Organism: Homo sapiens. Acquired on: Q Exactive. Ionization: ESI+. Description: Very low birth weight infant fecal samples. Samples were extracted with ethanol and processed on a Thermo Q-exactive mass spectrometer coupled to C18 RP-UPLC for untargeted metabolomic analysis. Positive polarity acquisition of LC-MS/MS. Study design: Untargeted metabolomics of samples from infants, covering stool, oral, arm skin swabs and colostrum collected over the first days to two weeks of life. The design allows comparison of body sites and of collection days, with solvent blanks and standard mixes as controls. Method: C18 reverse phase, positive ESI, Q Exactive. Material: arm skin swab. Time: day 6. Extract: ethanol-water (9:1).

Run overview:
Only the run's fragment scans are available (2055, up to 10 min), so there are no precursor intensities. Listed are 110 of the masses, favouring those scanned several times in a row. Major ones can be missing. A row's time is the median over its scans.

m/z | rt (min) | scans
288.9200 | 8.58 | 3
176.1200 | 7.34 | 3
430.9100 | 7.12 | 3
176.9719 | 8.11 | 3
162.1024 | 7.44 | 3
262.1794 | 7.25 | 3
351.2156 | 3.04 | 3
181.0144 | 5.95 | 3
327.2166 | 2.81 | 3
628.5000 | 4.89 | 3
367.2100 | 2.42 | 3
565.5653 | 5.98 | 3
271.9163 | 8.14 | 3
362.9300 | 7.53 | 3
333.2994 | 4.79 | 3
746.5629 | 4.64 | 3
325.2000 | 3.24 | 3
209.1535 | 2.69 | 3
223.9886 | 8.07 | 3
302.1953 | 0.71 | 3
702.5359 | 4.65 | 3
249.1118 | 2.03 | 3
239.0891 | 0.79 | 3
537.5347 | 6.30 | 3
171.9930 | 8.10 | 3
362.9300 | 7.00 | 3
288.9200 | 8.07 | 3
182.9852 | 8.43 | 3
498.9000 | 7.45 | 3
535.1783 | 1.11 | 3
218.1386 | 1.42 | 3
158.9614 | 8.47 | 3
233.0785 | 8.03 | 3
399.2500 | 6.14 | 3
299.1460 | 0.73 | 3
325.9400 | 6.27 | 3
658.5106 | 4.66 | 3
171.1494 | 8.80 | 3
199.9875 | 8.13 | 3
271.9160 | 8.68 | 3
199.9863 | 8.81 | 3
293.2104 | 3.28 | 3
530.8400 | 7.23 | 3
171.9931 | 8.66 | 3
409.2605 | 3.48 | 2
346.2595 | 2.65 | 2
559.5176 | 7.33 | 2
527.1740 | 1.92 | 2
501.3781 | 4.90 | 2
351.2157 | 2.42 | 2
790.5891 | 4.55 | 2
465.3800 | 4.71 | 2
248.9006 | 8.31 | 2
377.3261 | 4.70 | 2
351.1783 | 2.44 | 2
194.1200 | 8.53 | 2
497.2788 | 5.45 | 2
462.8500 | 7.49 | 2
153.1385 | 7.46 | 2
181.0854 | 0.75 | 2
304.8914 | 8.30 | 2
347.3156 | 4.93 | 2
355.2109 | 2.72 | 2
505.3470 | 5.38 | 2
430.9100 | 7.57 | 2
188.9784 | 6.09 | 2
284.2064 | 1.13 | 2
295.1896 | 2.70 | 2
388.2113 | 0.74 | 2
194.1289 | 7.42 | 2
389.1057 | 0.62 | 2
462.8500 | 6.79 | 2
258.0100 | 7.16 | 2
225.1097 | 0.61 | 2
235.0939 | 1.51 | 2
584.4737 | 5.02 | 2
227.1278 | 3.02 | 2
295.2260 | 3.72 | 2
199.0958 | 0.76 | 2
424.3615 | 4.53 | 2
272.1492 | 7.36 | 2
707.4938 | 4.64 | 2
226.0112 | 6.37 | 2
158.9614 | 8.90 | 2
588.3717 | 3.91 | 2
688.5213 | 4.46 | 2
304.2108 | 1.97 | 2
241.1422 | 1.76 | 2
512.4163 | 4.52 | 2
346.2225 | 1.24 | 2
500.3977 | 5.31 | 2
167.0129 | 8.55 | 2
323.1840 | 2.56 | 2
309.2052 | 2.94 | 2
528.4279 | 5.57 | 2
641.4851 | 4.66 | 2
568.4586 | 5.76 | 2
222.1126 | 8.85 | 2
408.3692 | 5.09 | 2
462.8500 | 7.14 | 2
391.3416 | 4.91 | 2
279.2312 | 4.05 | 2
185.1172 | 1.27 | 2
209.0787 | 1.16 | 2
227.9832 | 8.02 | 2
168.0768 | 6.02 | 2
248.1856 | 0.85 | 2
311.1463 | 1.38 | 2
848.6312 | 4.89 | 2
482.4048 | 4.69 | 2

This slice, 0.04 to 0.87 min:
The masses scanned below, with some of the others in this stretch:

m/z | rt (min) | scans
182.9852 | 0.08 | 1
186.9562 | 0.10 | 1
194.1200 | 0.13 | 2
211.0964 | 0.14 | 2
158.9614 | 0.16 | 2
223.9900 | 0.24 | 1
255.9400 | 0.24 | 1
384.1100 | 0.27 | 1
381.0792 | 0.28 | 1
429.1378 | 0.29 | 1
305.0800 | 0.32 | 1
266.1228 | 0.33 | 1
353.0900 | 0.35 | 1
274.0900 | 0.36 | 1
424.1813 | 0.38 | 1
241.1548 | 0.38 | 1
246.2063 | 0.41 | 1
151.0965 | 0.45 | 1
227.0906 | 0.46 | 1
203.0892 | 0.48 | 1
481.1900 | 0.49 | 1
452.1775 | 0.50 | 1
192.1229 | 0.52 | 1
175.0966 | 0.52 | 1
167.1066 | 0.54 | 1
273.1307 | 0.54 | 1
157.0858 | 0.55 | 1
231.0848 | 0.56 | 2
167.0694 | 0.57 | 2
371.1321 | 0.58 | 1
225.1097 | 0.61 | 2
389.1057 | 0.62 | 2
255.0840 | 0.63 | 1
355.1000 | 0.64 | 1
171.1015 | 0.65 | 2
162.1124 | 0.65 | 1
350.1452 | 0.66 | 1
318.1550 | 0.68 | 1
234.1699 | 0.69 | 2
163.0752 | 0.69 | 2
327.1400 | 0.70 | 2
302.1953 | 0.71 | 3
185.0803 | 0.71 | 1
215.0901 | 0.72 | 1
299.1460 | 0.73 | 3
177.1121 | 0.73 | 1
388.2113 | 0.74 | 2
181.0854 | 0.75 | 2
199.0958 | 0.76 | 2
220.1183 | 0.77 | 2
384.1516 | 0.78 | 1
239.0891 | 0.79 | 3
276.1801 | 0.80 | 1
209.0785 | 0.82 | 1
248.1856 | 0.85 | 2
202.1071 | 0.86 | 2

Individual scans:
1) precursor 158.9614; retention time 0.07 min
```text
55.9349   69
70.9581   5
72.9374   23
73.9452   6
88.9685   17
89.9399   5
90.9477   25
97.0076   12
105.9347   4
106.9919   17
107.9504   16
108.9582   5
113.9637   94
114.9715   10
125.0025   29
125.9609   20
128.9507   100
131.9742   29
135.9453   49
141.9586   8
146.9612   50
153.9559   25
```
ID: Reads as salt cluster ion.

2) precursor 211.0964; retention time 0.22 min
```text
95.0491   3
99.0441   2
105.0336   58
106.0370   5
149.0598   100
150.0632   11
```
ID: [M+H]+ of C11H14O4; a weak lead is 2-(2-Hydroxyethoxy)ethyl benzoate, O=C(OCCOCCO)c1ccccc1 or something close to it.
Possible structures for C11H14O4 [M+H]+ (probability): 2-(2-Hydroxyethoxy)ethyl benzoate, O=C(OCCOCCO)c1ccccc1, p=0.44; other, p=0.56
Assigned peaks: 105.0336 C7H5O+; 149.0598 C9H9O2+ (loss of C2H6O2)

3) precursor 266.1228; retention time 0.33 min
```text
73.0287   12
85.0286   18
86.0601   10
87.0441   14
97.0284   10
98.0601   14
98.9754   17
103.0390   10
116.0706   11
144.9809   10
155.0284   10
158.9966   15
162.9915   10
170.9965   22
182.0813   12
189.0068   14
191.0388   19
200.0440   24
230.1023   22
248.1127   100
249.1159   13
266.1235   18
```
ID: Ion C10H20NO7+, likely [M+H]+ of C10H19NO7; structure open.
Assigned peaks: 73.0287 C3H5O2+; 85.0286 C4H5O2+; 86.0601 C4H8NO+; 87.0441 C4H7O2+; 97.0284 C5H5O2+; 98.0601 C5H8NO+; 103.0390 C4H7O3+; 116.0706 C5H10NO2+; 182.0813 C9H12NO3+; 230.1023 C10H16NO5+ (loss of 2 H2O); 248.1127 C10H18NO6+ (loss of H2O); 266.1235 C10H20NO7+ precursor

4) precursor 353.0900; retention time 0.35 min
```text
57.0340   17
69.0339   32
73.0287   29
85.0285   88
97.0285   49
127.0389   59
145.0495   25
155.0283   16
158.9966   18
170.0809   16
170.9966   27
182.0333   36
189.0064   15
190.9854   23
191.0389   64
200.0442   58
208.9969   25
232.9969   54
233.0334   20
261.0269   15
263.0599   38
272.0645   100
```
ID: Losses from the precursor: C6H10O5 to 191.0389. Fragments with one fitting formula: 85.0285 C4H5O2+, 73.0287 C3H5O2+, 69.0339 C4H5O+, 57.0340 C3H5O+.

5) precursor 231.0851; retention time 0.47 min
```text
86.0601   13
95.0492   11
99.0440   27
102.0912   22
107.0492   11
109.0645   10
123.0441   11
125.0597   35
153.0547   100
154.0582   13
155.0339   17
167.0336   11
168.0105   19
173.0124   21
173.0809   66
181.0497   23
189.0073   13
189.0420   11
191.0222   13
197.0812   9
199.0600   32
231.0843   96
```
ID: Ion C8H16NaO6+, likely [M+Na]+ of C8H16O6; structure open. This scan alone may not settle the call.
Assigned peaks: 95.0492 C6H7O+; 99.0440 C5H7O2+; 107.0492 C7H7O+; 109.0645 C7H9O+; 123.0441 C7H7O2+; 125.0597 C7H9O2+; 153.0547 C8H9O3+; 173.0809 C8H13O4+; 231.0843 C8H16NaO6+ precursor

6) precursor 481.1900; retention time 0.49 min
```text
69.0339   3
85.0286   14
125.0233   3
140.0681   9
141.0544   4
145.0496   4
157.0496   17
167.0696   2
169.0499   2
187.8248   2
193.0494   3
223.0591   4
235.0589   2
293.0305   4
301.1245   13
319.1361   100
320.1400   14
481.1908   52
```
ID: Losses from the precursor: C6H10O5 to 319.1361. Fragments with one fitting formula: 85.0286 C4H5O2+.

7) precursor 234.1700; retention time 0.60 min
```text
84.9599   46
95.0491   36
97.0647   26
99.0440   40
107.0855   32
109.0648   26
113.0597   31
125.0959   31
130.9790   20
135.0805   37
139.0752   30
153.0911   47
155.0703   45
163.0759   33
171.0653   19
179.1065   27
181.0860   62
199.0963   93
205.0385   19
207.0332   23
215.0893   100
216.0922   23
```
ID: Ion C11H24NO4+, likely [M+NH4]+ of C11H20O4; structure open.

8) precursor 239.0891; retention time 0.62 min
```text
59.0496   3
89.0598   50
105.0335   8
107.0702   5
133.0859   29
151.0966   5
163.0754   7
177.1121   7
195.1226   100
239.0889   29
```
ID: Ion formula probably C10H16NaO5+. This scan alone may not settle the call.

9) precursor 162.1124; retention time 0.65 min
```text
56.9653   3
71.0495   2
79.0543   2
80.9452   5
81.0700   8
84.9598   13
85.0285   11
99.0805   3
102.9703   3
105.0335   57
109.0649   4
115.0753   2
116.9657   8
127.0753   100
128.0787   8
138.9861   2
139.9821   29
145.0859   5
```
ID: Ion C7H16NO3+, likely [M+NH4]+ of C7H12O3; structure open.
Assigned peaks: 81.0700 C6H9+; 85.0285 C4H5O2+; 127.0753 C7H11O2+ (loss of H2O + NH3); 145.0859 C7H13O3+ (loss of NH3)

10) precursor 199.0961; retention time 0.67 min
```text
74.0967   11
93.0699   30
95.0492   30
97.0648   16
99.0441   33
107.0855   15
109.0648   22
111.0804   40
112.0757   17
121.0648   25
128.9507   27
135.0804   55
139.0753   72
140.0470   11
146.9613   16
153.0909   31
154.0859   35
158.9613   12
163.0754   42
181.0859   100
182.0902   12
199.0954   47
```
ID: Ion formula C10H15O4+; adduct and structure open. This scan alone may not settle the call.
Assigned peaks: 93.0699 C7H9+; 95.0492 C6H7O+; 97.0648 C6H9O+; 99.0441 C5H7O2+; 107.0855 C8H11+ (loss of C2H4O4); 109.0648 C7H9O+ (loss of C3H6O3); 111.0804 C7H11O+ (loss of C3H4O3); 121.0648 C8H9O+ (loss of C2H6O3); 135.0804 C9H11O+ (loss of CH2O2 + H2O); 139.0753 C8H11O2+ (loss of C2H4O2); 140.0470 C7H8O3+•; 153.0909 C9H13O2+ (loss of CH2O2); 163.0754 C10H11O2+ (loss of 2 H2O); 181.0859 C10H13O3+ (loss of H2O); 199.0954 C10H15O4+ precursor

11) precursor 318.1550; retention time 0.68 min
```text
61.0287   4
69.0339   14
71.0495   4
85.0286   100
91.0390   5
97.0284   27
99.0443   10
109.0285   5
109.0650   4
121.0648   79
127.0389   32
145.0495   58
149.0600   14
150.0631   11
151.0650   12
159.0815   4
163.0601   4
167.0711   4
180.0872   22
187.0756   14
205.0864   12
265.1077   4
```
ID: Ion formula C14H24NO7+; adduct and structure open.
Assigned peaks: 69.0339 C4H5O+; 85.0286 C4H5O2+; 91.0390 C3H7O3+; 97.0284 C5H5O2+; 99.0443 C5H7O2+; 109.0285 C6H5O2+; 121.0648 C8H9O+; 127.0389 C6H7O3+; 145.0495 C6H9O4+; 149.0600 C9H9O2+; 163.0601 C6H11O5+; 180.0872 C6H14NO5+; 187.0756 C12H11O2+; 205.0864 C12H13O3+; 265.1077 C14H17O5+ (loss of 2 H2O + NH3)

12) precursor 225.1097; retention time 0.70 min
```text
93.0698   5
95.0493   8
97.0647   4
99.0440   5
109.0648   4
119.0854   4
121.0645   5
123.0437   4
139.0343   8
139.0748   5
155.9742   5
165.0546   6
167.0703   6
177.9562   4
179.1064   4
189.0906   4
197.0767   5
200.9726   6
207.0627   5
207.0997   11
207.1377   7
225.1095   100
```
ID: Ion formula probably C10H18NaO4+.
Assigned peaks: 93.0698 C7H9+; 95.0493 C6H7O+; 97.0647 C6H9O+; 99.0440 C5H7O2+; 109.0648 C7H9O+; 119.0854 C9H11+; 121.0645 C8H9O+; 123.0437 C7H7O2+; 139.0748 C8H11O2+; 207.0997 C10H16NaO3+ (loss of H2O); 225.1095 C10H18NaO4+ precursor

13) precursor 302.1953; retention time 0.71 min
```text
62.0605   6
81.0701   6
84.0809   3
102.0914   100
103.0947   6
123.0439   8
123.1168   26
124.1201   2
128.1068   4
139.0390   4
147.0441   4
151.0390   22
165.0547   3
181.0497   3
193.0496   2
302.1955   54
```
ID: [M+H]+ of C15H27NO5, probably CC1(C)CC(OC(=O)CCC(=O)O)CC(C)(C)N1CCO.
Possible structures for C15H27NO5 [M+H]+ (probability): CC1(C)CC(OC(=O)CCC(=O)O)CC(C)(C)N1CCO, p=0.71; other, p=0.29
Assigned peaks: 62.0605 C2H8NO+; 81.0701 C6H9+; 102.0914 C5H12NO+; 123.0439 C7H7O2+; 123.1168 C9H15+; 151.0390 C8H7O3+; 302.1955 C15H28NO5+ precursor

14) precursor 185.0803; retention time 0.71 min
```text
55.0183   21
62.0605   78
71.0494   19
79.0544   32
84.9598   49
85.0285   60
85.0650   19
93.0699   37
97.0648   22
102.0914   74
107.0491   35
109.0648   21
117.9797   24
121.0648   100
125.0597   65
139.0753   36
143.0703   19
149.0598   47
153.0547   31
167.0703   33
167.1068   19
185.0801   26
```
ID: Ion formula C9H13O4+; adduct and structure open.
Assigned peaks: 55.0183 C3H3O+; 71.0494 C4H7O+; 79.0544 C6H7+; 85.0285 C4H5O2+; 85.0650 C5H9O+; 93.0699 C7H9+ (loss of C2H4O4); 97.0648 C6H9O+ (loss of C3H4O3); 107.0491 C7H7O+ (loss of C2H6O3); 109.0648 C7H9O+ (loss of C2H4O3); 121.0648 C8H9O+ (loss of CH2O2 + H2O); 125.0597 C7H9O2+ (loss of C2H4O2); 139.0753 C8H11O2+ (loss of CH2O2); 143.0703 C7H11O3+ (loss of C2H2O); 149.0598 C9H9O2+ (loss of 2 H2O); 153.0547 C8H9O3+ (loss of CH4O); 167.0703 C9H11O3+ (loss of H2O); 185.0801 C9H13O4+ precursor

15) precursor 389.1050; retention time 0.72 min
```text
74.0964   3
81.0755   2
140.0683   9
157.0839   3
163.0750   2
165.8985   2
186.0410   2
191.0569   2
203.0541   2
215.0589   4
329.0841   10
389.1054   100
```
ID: Ion formula C14H22NaO11+; adduct and structure open. Another ion of the same compound would help confirm this.

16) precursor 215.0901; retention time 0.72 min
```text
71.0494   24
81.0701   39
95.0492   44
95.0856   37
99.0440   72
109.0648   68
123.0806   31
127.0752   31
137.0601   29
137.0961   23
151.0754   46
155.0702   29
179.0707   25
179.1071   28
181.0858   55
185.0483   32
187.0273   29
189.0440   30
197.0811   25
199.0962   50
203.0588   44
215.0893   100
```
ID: Losses from the precursor: C2H4O2 to 155.0702. Ranked ion formulas (unconfirmed): C10H15O5+, score 0.74. If right, neutral C10H14O5, [M+H]+. Under C10H15O5+: peaks explained: 197.0811 C10H13O4+, 179.0707 C10H11O3+, 155.0702 C8H11O3+, 151.0754 C9H11O2+, 137.0961 C9H13O+, 137.0601 C8H9O2+, 127.0752 C7H11O2+, 109.0648 C7H9O+, 99.0440 C5H7O2+, 95.0856 C7H11+, 95.0492 C6H7O+, 81.0701 C6H9+, 71.0494 C4H7O+.

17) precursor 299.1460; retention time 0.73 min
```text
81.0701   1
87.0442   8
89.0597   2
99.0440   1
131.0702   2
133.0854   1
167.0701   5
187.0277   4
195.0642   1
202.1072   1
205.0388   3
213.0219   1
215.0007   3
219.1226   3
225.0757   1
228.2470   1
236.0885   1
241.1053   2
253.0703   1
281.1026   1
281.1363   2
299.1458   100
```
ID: Ion formula probably C13H24NaO6+. This scan alone may not settle the call.
Assigned peaks: 81.0701 C6H9+; 87.0442 C4H7O2+; 89.0597 C4H9O2+; 99.0440 C5H7O2+; 131.0702 C6H11O3+; 133.0854 C6H13O3+; 219.1226 C10H19O5+ (loss of C3H5NaO); 241.1053 C10H18NaO5+ (loss of C3H6O); 281.1363 C13H22NaO5+ (loss of H2O); 299.1458 C13H24NaO6+ precursor

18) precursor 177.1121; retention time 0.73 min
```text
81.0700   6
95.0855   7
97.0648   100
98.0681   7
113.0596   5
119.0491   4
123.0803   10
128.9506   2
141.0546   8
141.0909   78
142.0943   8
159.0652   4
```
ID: Ion C8H17O4+, likely [M+H]+ of C8H16O4; structure open.
Possible structures for C8H16O4 [M+H]+ (probability): CC(O)C1(O)CCC(O)OC1C (in silico), p=0.18; 2,3-Dihydropyrenophorolic acid, CC(O)CCC(O)CCC(=O)O, p=0.04; other, p=0.78
Assigned peaks: 81.0700 C6H9+; 95.0855 C7H11+; 97.0648 C6H9O+; 113.0596 C6H9O2+; 141.0909 C8H13O2+ (loss of 2 H2O)

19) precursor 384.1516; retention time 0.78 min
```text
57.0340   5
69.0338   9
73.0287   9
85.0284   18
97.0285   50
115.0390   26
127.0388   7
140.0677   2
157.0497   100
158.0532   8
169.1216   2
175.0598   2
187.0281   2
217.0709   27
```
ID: Ion C14H26NO11+, likely [M+NH4]+ of C14H22O11; structure open.
Assigned peaks: 57.0340 C3H5O+; 69.0338 C4H5O+; 73.0287 C3H5O2+; 85.0284 C4H5O2+; 97.0285 C5H5O2+; 115.0390 C5H7O3+; 127.0388 C6H7O3+; 157.0497 C7H9O4+; 217.0709 C9H13O6+

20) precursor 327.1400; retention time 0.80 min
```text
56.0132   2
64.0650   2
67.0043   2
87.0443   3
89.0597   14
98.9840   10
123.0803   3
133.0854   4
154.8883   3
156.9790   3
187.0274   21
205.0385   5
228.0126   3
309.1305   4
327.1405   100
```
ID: Ion formula probably C14H24NaO7+. The call may need more than this one scan.

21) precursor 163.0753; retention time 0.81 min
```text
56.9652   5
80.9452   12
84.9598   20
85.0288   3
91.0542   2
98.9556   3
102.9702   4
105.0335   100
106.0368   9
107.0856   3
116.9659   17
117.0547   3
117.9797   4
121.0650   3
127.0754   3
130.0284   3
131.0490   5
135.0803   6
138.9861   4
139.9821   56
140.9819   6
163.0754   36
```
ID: Ion formula C10H11O2+; adduct and structure open. May be an in-source fragment.

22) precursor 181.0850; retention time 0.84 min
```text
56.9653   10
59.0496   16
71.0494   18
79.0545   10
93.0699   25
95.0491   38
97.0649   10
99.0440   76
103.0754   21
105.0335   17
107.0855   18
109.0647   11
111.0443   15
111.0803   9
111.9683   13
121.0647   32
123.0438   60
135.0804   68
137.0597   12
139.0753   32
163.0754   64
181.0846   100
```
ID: Ion formula C10H13O3+; adduct and structure open.
Assigned peaks: 59.0496 C3H7O+; 71.0494 C4H7O+; 79.0545 C6H7+; 93.0699 C7H9+ (loss of C3H4O3); 95.0491 C6H7O+ (loss of C4H6O2); 97.0649 C6H9O+ (loss of C4H4O2); 99.0440 C5H7O2+ (loss of C5H6O); 105.0335 C7H5O+ (loss of C3H8O2); 107.0855 C8H11+ (loss of C2H2O3); 109.0647 C7H9O+ (loss of C3H4O2); 111.0443 C6H7O2+ (loss of C4H6O); 111.0803 C7H11O+ (loss of C3H2O2); 121.0647 C8H9O+ (loss of C2H4O2); 123.0438 C7H7O2+ (loss of C3H6O); 135.0804 C9H11O+ (loss of CH2O2); 137.0597 C8H9O2+ (loss of C2H4O); 139.0753 C8H11O2+ (loss of C2H2O); 163.0754 C10H11O2+ (loss of H2O); 181.0846 C10H13O3+ precursor

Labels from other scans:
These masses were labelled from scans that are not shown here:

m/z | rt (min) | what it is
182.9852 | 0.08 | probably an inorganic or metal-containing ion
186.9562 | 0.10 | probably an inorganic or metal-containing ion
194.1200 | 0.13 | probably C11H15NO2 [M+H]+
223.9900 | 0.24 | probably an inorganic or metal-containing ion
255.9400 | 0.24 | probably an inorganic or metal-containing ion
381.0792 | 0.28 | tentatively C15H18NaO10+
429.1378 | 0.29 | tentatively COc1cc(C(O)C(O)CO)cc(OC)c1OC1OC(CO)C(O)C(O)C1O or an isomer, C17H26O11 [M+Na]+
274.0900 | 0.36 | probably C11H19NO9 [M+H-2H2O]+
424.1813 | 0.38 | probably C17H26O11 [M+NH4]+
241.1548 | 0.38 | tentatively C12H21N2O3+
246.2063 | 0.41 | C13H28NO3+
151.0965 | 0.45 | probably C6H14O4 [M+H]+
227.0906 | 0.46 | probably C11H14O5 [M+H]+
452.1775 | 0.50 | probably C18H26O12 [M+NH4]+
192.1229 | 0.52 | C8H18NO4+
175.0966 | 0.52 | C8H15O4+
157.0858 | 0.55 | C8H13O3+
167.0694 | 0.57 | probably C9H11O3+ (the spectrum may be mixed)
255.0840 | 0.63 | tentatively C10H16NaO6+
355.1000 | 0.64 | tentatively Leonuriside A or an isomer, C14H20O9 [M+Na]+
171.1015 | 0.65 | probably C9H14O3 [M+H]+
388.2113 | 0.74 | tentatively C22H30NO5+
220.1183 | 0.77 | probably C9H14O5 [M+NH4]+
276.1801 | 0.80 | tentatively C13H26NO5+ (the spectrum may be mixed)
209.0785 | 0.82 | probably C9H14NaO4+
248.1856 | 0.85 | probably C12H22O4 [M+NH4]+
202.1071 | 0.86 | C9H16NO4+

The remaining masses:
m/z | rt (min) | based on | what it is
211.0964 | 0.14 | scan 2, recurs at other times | tentatively 2-(2-Hydroxyethoxy)ethyl benzoate or an isomer, C11H14O4 [M+H]+, usually a lab contaminant (perhaps background, or a peak's tail)
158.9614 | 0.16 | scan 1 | probably a salt cluster ion
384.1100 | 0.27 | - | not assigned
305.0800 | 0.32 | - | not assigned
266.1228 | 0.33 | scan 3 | probably C10H19NO7 [M+H]+
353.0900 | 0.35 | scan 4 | not assigned
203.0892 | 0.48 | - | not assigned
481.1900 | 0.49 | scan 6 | not assigned
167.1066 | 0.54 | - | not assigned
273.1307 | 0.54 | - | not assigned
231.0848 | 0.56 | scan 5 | probably C8H16O6 [M+Na]+
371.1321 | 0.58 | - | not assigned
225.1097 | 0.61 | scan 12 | tentatively C10H18NaO4+
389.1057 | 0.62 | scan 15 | probably C14H22NaO11+
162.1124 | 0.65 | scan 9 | probably C7H12O3 [M+NH4]+
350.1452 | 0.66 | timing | probably [M+NH4]+ of the molecule that gives 355.1000 (tentatively Leonuriside A or an isomer)
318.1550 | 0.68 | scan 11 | C14H24NO7+
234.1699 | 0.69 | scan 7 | probably C11H20O4 [M+NH4]+
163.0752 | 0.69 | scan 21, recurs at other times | probably C10H11O2+ (perhaps background, or a peak's tail)
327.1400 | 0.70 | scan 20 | tentatively C14H24NaO7+
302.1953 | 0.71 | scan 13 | likely CC1(C)CC(OC(=O)CCC(=O)O)CC(C)(C)N1CCO, C15H27NO5 [M+H]+, usually a lab contaminant
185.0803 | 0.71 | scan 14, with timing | probably [M+H-H2O]+ of the molecule that gives 220.1183 (C9H14O5)
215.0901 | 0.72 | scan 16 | not assigned
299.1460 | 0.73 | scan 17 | tentatively C13H24NaO6+
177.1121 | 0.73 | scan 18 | probably C8H16O4 [M+H]+
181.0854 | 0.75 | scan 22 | C10H13O3+
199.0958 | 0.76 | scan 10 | probably C10H15O4+
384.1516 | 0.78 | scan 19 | probably C14H22O11 [M+NH4]+
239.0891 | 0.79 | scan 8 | tentatively C10H16NaO5+

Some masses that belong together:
- At 0.64 min, 2 masses probably come from one molecule, tentatively Leonuriside A or an isomer (C14H20O9): 355.1000 [M+Na]+ and 350.1452 [M+NH4]+.
- At 0.77 min, 2 masses probably come from one molecule, C9H14O5: 220.1183 [M+NH4]+ and 185.0803 [M+H-H2O]+.